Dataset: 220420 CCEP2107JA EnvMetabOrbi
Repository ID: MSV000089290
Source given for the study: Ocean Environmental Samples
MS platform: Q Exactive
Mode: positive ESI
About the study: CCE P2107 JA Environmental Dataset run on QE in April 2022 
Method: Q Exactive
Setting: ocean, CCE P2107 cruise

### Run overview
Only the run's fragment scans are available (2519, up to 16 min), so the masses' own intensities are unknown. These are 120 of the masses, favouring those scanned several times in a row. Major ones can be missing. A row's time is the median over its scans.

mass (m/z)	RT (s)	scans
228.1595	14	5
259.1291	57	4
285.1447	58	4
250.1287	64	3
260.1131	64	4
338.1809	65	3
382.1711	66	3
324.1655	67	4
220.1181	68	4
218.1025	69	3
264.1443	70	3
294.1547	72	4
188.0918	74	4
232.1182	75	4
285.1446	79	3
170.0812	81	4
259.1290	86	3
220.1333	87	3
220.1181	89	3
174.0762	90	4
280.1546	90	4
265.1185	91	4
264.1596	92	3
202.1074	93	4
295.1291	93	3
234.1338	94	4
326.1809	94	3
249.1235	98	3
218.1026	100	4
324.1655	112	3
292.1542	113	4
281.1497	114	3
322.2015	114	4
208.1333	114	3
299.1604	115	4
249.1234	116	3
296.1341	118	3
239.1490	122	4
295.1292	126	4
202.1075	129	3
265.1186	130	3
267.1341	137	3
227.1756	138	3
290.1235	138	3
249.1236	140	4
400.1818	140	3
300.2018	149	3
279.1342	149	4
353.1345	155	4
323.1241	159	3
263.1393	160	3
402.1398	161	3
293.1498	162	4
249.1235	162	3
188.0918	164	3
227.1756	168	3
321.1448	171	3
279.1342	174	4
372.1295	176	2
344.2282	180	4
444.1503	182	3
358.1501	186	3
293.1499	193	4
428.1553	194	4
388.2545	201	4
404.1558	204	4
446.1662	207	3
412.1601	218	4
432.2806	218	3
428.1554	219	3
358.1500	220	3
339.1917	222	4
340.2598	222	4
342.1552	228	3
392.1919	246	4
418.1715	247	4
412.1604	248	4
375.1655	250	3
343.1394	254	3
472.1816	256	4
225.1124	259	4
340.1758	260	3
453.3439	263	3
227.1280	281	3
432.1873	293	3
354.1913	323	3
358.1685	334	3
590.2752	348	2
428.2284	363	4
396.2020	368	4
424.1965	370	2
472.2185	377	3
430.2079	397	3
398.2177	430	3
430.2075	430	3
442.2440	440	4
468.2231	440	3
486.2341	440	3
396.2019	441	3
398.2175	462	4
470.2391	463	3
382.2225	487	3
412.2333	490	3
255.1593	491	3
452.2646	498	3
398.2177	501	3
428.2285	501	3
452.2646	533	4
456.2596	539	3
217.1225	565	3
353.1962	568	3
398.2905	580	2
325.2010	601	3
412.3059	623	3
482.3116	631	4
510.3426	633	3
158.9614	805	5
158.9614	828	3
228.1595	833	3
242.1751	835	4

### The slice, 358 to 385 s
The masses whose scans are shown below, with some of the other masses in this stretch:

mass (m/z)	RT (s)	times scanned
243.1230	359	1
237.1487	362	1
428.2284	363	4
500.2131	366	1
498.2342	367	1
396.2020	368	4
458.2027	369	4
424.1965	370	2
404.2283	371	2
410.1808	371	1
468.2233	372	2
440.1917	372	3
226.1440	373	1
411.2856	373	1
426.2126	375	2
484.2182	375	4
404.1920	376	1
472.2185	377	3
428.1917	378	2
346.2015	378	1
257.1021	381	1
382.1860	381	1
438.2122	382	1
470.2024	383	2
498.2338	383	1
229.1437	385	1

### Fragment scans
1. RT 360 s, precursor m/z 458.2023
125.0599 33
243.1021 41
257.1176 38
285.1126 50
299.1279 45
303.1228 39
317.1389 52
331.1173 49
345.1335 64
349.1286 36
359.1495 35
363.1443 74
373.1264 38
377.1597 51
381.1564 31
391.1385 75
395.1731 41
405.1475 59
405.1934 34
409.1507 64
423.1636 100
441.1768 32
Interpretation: Ion formula C21H32NO10+; adduct and structure open. (p = 1.00).
Peak formulas, by exact mass: 125.0599 C7H9O2+; 243.1021 C15H15O3+; 299.1279 C18H19O4+; 317.1389 C18H21O5+; 331.1173 C18H19O6+; 345.1335 C19H21O6+; 349.1286 C18H21O7+; 359.1495 C20H23O6+; 363.1443 C19H23O7+; 377.1597 C20H25O7+; 391.1385 C20H23O8+; 409.1507 C20H25O9+; 441.1768 C21H29O10+

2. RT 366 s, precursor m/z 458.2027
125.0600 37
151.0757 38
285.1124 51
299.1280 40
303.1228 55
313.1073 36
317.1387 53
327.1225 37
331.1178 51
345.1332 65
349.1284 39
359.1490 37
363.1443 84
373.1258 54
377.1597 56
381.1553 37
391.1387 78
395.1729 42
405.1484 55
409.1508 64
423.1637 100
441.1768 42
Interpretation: Ion C21H32NO10+, likely [M+NH4]+ of C21H28O10; structure open. (p = 0.97).
Peak formulas, by exact mass: 125.0600 C7H9O2+; 151.0757 C9H11O2+; 299.1280 C18H19O4+; 313.1073 C18H17O5+; 317.1387 C18H21O5+; 327.1225 C19H19O5+; 331.1178 C18H19O6+; 345.1332 C19H21O6+; 349.1284 C18H21O7+; 359.1490 C20H23O6+; 363.1443 C19H23O7+; 377.1597 C20H25O7+; 381.1553 C19H25O8+; 391.1387 C20H23O8+; 409.1508 C20H25O9+; 441.1768 C21H29O10+

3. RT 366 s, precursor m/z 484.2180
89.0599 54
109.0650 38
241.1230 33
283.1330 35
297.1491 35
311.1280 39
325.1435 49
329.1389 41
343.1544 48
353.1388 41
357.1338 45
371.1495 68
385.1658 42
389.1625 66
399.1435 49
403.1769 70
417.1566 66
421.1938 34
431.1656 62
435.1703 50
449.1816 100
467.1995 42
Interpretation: Ion formula C23H34NO10+; adduct and structure open. (p = 0.99).
Peak formulas, by exact mass: 89.0599 C4H9O2+; 109.0650 C7H9O+; 241.1230 C16H17O2+; 325.1435 C20H21O4+; 343.1544 C20H23O5+; 353.1388 C21H21O5+; 357.1338 C20H21O6+; 371.1495 C21H23O6+; 385.1658 C22H25O6+; 399.1435 C22H23O7+; 421.1938 C18H31NO10+•; 449.1816 C23H29O9+

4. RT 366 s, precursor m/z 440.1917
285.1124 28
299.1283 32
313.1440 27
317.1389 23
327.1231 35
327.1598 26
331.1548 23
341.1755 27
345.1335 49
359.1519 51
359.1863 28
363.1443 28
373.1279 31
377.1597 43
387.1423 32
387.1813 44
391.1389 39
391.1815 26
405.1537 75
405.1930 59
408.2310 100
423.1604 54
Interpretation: Ion C21H30NO9+, likely [M+NH4]+ of C21H26O9; structure open. (p = 0.96).
Peak formulas, by exact mass: 299.1283 C18H19O4+; 313.1440 C19H21O4+; 317.1389 C18H21O5+; 327.1231 C19H19O5+; 327.1598 C20H23O4+; 331.1548 C19H23O5+; 345.1335 C19H21O6+; 363.1443 C19H23O7+; 373.1279 C20H21O7+; 377.1597 C20H25O7+; 391.1389 C20H23O8+; 405.1537 C21H25O8+

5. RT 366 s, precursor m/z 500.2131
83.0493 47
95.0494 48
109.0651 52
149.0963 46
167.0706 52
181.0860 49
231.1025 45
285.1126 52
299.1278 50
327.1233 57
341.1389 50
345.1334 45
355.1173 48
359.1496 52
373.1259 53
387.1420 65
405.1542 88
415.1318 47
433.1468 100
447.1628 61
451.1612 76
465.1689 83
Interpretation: Ion formula C23H34NO11+; adduct and structure open. (p = 0.99).
Peak formulas, by exact mass: 83.0493 C5H7O+; 95.0494 C6H7O+; 109.0651 C7H9O+; 149.0963 C10H13O+; 167.0706 C9H11O3+; 181.0860 C10H13O3+; 231.1025 C14H15O3+; 341.1389 C20H21O5+; 355.1173 C20H19O6+; 359.1496 C20H23O6+; 405.1542 C21H25O8+; 451.1612 C22H27O10+

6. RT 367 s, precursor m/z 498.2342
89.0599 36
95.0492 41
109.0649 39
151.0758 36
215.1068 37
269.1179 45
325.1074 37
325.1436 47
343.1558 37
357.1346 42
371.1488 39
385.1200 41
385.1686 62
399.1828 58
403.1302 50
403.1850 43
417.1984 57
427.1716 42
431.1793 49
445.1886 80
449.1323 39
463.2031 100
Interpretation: Ion formula C24H36NO10+; adduct and structure open.

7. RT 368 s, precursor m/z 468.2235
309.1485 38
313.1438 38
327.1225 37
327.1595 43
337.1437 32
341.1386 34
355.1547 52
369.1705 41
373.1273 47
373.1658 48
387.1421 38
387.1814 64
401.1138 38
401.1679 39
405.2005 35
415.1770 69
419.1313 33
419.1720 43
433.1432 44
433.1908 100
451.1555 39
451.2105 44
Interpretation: Ion formula C23H34NO9+; adduct and structure open.

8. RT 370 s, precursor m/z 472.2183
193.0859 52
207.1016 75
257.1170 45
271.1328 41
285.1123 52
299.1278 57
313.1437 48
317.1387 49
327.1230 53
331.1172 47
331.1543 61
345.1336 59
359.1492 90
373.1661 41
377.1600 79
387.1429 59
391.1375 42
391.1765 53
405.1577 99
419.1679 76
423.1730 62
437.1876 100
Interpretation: Ion C22H34NO10+, likely [M+NH4]+ of C22H30O10; structure open.

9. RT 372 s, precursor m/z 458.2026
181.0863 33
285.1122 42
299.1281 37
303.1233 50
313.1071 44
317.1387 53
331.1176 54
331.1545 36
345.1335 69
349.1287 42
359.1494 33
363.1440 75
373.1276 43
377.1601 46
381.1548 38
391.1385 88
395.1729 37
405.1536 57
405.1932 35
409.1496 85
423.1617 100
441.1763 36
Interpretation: Ion C21H32NO10+, likely [M+NH4]+ of C21H28O10; structure open. (p = 0.96).
Peak formulas, by exact mass: 181.0863 C10H13O3+; 299.1281 C18H19O4+; 313.1071 C18H17O5+; 317.1387 C18H21O5+; 331.1176 C18H19O6+; 331.1545 C19H23O5+; 345.1335 C19H21O6+; 349.1287 C18H21O7+; 359.1494 C20H23O6+; 363.1440 C19H23O7+; 373.1276 C20H21O7+; 377.1601 C20H25O7+; 381.1548 C19H25O8+; 391.1385 C20H23O8+; 409.1496 C20H25O9+; 441.1763 C21H29O10+

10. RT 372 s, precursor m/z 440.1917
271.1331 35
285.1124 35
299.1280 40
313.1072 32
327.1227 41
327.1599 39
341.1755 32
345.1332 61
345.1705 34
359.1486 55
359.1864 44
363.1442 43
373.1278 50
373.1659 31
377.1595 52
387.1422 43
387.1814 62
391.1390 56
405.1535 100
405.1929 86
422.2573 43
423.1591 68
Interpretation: Ion C21H30NO9+, likely [M+NH4]+ of C21H26O9; structure open. (p = 0.97).
Peak formulas, by exact mass: 271.1331 C17H19O3+; 299.1280 C18H19O4+; 313.1072 C18H17O5+; 327.1227 C19H19O5+; 327.1599 C20H23O4+; 345.1332 C19H21O6+; 345.1705 C20H25O5+; 359.1486 C20H23O6+; 363.1442 C19H23O7+; 373.1278 C20H21O7+; 377.1595 C20H25O7+; 391.1390 C20H23O8+

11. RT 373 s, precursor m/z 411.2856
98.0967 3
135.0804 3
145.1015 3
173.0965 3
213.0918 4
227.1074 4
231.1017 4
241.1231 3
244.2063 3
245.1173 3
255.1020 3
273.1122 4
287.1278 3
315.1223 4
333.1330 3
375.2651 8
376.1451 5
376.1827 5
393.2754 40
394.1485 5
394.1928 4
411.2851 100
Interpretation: Tentative composition C22H39N2O5+. (p = 0.52).
Peak formulas, by exact mass: 98.0967 C6H12N+; 135.0804 C9H11O+; 145.1015 C11H13+; 173.0965 C12H13O+; 213.0918 C14H13O2+; 244.2063 C17H26N+; 375.2651 C22H35N2O3+; 393.2754 C22H37N2O4+; 411.2851 C22H39N2O5+ precursor

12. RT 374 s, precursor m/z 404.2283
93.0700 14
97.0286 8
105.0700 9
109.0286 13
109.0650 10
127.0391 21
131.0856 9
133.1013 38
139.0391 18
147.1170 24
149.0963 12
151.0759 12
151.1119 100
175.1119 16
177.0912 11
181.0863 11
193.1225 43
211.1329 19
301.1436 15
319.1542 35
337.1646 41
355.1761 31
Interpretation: Ion C19H34NO8+, likely [M+NH4]+ of C19H30O8; structure open. (p = 0.99). Class: Fatty Acyls.
Peak formulas, by exact mass: 93.0700 C7H9+; 97.0286 C5H5O2+; 105.0700 C8H9+; 109.0286 C6H5O2+; 109.0650 C7H9O+; 127.0391 C6H7O3+; 131.0856 C10H11+; 133.1013 C10H13+; 139.0391 C7H7O3+; 147.1170 C11H15+; 149.0963 C10H13O+; 151.0759 C9H11O2+; 151.1119 C10H15O+; 175.1119 C12H15O+; 177.0912 C11H13O2+; 181.0863 C10H13O3+; 193.1225 C12H17O2+; 211.1329 C12H19O3+; 301.1436 C18H21O4+; 319.1542 C18H23O5+; 337.1646 C18H25O6+; 355.1761 C18H27O7+
Ranked candidates for C19H30O8 [M+NH4]+: CCC=CCC1C(=O)CCC1CC(=O)OCC1OC(OC)C(O)C(O)C1O (in silico) (0.16); other (0.84)

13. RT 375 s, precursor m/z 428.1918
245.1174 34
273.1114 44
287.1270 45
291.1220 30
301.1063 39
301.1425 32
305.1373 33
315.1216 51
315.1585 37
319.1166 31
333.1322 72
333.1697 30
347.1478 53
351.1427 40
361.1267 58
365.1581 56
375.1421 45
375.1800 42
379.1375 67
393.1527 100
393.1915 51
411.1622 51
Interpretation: Ion C20H30NO9+, likely [M+NH4]+ of C20H26O9; structure open.

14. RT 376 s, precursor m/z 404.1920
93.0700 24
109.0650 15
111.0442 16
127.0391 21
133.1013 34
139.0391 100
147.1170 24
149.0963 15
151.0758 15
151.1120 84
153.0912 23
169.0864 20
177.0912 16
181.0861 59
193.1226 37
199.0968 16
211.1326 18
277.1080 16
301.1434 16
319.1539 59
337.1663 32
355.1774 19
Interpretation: Ion C18H30NO9+, likely [M+NH4]+ of C18H26O9; structure open. (p = 0.84).
Peak formulas, by exact mass: 93.0700 C7H9+; 109.0650 C7H9O+; 111.0442 C6H7O2+; 127.0391 C6H7O3+; 133.1013 C10H13+; 139.0391 C7H7O3+; 147.1170 C11H15+; 149.0963 C10H13O+; 151.0758 C9H11O2+; 151.1120 C10H15O+; 153.0912 C9H13O2+; 169.0864 C9H13O3+; 177.0912 C11H13O2+; 181.0861 C10H13O3+; 193.1226 C12H17O2+; 199.0968 C10H15O4+; 211.1326 C12H19O3+; 277.1080 C15H17O5+

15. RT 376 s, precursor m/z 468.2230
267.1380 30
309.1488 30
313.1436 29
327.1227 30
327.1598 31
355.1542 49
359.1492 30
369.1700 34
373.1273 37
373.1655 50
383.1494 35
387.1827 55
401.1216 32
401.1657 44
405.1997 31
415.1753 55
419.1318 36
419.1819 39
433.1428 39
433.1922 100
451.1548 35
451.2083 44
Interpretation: Ion formula C23H34NO9+; adduct and structure open.

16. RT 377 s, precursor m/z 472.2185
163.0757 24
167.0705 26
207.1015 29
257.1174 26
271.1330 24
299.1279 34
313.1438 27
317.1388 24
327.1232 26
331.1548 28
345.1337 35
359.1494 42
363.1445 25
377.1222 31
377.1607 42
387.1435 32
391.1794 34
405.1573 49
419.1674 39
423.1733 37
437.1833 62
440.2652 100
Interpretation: Ion formula C22H34NO10+; adduct and structure open. (p = 0.99).
Peak formulas, by exact mass: 163.0757 C10H11O2+; 167.0705 C9H11O3+; 207.1015 C12H15O3+; 257.1174 C16H17O3+; 313.1438 C19H21O4+; 327.1232 C19H19O5+; 331.1548 C19H23O5+; 345.1337 C19H21O6+; 359.1494 C20H23O6+; 363.1445 C19H23O7+; 377.1607 C20H25O7+; 387.1435 C21H23O7+

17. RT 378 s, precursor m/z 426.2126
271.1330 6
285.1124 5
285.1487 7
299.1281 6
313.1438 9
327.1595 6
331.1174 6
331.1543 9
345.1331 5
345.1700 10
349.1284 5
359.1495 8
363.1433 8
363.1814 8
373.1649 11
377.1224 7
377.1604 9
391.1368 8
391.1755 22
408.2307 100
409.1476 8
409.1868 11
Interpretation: Ion C21H32NO8+, likely [M+NH4]+ of C21H28O8; structure open. Much of the strong signal is not assigned to this ion.

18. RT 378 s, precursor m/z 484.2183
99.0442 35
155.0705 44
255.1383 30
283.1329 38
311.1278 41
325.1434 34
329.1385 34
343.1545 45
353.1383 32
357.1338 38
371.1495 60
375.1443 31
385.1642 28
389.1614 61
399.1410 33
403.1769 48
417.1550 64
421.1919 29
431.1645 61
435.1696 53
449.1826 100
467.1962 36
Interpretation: Ion C23H34NO10+, likely [M+NH4]+ of C23H30O10; structure open. (p = 0.93).
Peak formulas, by exact mass: 99.0442 C5H7O2+; 155.0705 C8H11O3+; 255.1383 C17H19O2+; 325.1434 C20H21O4+; 343.1545 C20H23O5+; 353.1383 C21H21O5+; 357.1338 C20H21O6+; 371.1495 C21H23O6+; 375.1443 C20H23O7+; 385.1642 C22H25O6+; 417.1550 C22H25O8+

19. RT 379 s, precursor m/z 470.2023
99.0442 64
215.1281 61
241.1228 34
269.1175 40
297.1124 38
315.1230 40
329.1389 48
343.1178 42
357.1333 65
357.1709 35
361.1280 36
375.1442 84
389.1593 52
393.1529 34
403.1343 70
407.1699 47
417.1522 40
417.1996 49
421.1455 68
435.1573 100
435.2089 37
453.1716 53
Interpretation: Ion formula C22H32NO10+; adduct and structure open. (p = 1.00).
Peak formulas, by exact mass: 99.0442 C5H7O2+; 215.1281 C11H19O4+; 241.1228 C16H17O2+; 329.1389 C19H21O5+; 343.1178 C19H19O6+; 357.1333 C20H21O6+; 357.1709 C21H25O5+; 361.1280 C19H21O7+; 375.1442 C20H23O7+; 389.1593 C21H25O7+; 407.1699 C21H27O8+; 417.1996 C19H31NO9+•

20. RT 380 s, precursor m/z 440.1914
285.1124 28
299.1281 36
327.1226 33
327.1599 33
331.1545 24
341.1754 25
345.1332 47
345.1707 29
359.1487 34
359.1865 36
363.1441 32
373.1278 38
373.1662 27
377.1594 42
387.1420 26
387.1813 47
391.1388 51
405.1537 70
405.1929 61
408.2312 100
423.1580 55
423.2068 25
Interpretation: Ion C21H30NO9+, likely [M+NH4]+ of C21H26O9; structure open. (p = 0.96).
Peak formulas, by exact mass: 299.1281 C18H19O4+; 327.1226 C19H19O5+; 327.1599 C20H23O4+; 331.1545 C19H23O5+; 345.1332 C19H21O6+; 345.1707 C20H25O5+; 359.1487 C20H23O6+; 363.1441 C19H23O7+; 373.1278 C20H21O7+; 377.1594 C20H25O7+; 391.1388 C20H23O8+; 405.1537 C21H25O8+

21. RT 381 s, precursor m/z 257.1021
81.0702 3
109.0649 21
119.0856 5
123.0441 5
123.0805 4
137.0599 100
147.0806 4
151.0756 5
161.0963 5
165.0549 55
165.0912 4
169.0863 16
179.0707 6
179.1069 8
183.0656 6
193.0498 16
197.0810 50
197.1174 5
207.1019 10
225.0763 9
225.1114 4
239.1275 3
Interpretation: Ion C12H17O6+, likely [M+H]+ of C12H16O6; structure open. (p = 0.95).
Peak formulas, by exact mass: 109.0649 C7H9O+; 119.0856 C9H11+; 123.0441 C7H7O2+; 123.0805 C8H11O+; 137.0599 C8H9O2+; 147.0806 C10H11O+; 151.0756 C9H11O2+; 161.0963 C11H13O+; 165.0549 C9H9O3+; 165.0912 C10H13O2+; 169.0863 C9H13O3+; 179.0707 C10H11O3+; 179.1069 C11H15O2+; 183.0656 C9H11O4+; 193.0498 C10H9O4+; 197.0810 C10H13O4+; 225.0763 C11H13O5+

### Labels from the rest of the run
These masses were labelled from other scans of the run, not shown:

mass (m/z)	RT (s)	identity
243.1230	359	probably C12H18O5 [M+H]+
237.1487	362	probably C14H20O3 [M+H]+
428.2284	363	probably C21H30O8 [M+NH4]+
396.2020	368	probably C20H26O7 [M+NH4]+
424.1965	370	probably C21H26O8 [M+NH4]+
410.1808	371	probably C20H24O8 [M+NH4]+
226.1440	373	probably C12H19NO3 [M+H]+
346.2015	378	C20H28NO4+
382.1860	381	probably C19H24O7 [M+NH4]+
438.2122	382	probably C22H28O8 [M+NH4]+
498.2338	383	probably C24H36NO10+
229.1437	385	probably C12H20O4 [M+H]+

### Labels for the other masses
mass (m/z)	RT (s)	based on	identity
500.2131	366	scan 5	C23H34NO11+
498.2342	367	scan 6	probably C24H36NO10+
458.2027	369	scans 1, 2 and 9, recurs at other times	probably C21H28O10 [M+NH4]+ (perhaps background, or a peak's tail)
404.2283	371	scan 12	probably C19H30O8 [M+NH4]+
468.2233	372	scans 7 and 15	probably C23H34NO9+
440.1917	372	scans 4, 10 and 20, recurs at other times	probably C21H26O9 [M+NH4]+ (perhaps background, or a peak's tail)
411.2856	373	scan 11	tentatively C22H39N2O5+
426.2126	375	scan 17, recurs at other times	probably C21H28O8 [M+NH4]+ (the spectrum may be mixed) (perhaps background, or a peak's tail)
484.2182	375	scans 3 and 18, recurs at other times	probably C23H30O10 [M+NH4]+ (perhaps background, or a peak's tail)
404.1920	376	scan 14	probably C18H26O9 [M+NH4]+
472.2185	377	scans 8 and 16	probably C22H30O10 [M+NH4]+
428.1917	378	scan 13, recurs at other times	probably C20H26O9 [M+NH4]+ (perhaps background, or a peak's tail)
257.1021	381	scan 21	probably C12H16O6 [M+H]+
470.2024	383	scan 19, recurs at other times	C22H32NO10+ (perhaps background, or a peak's tail)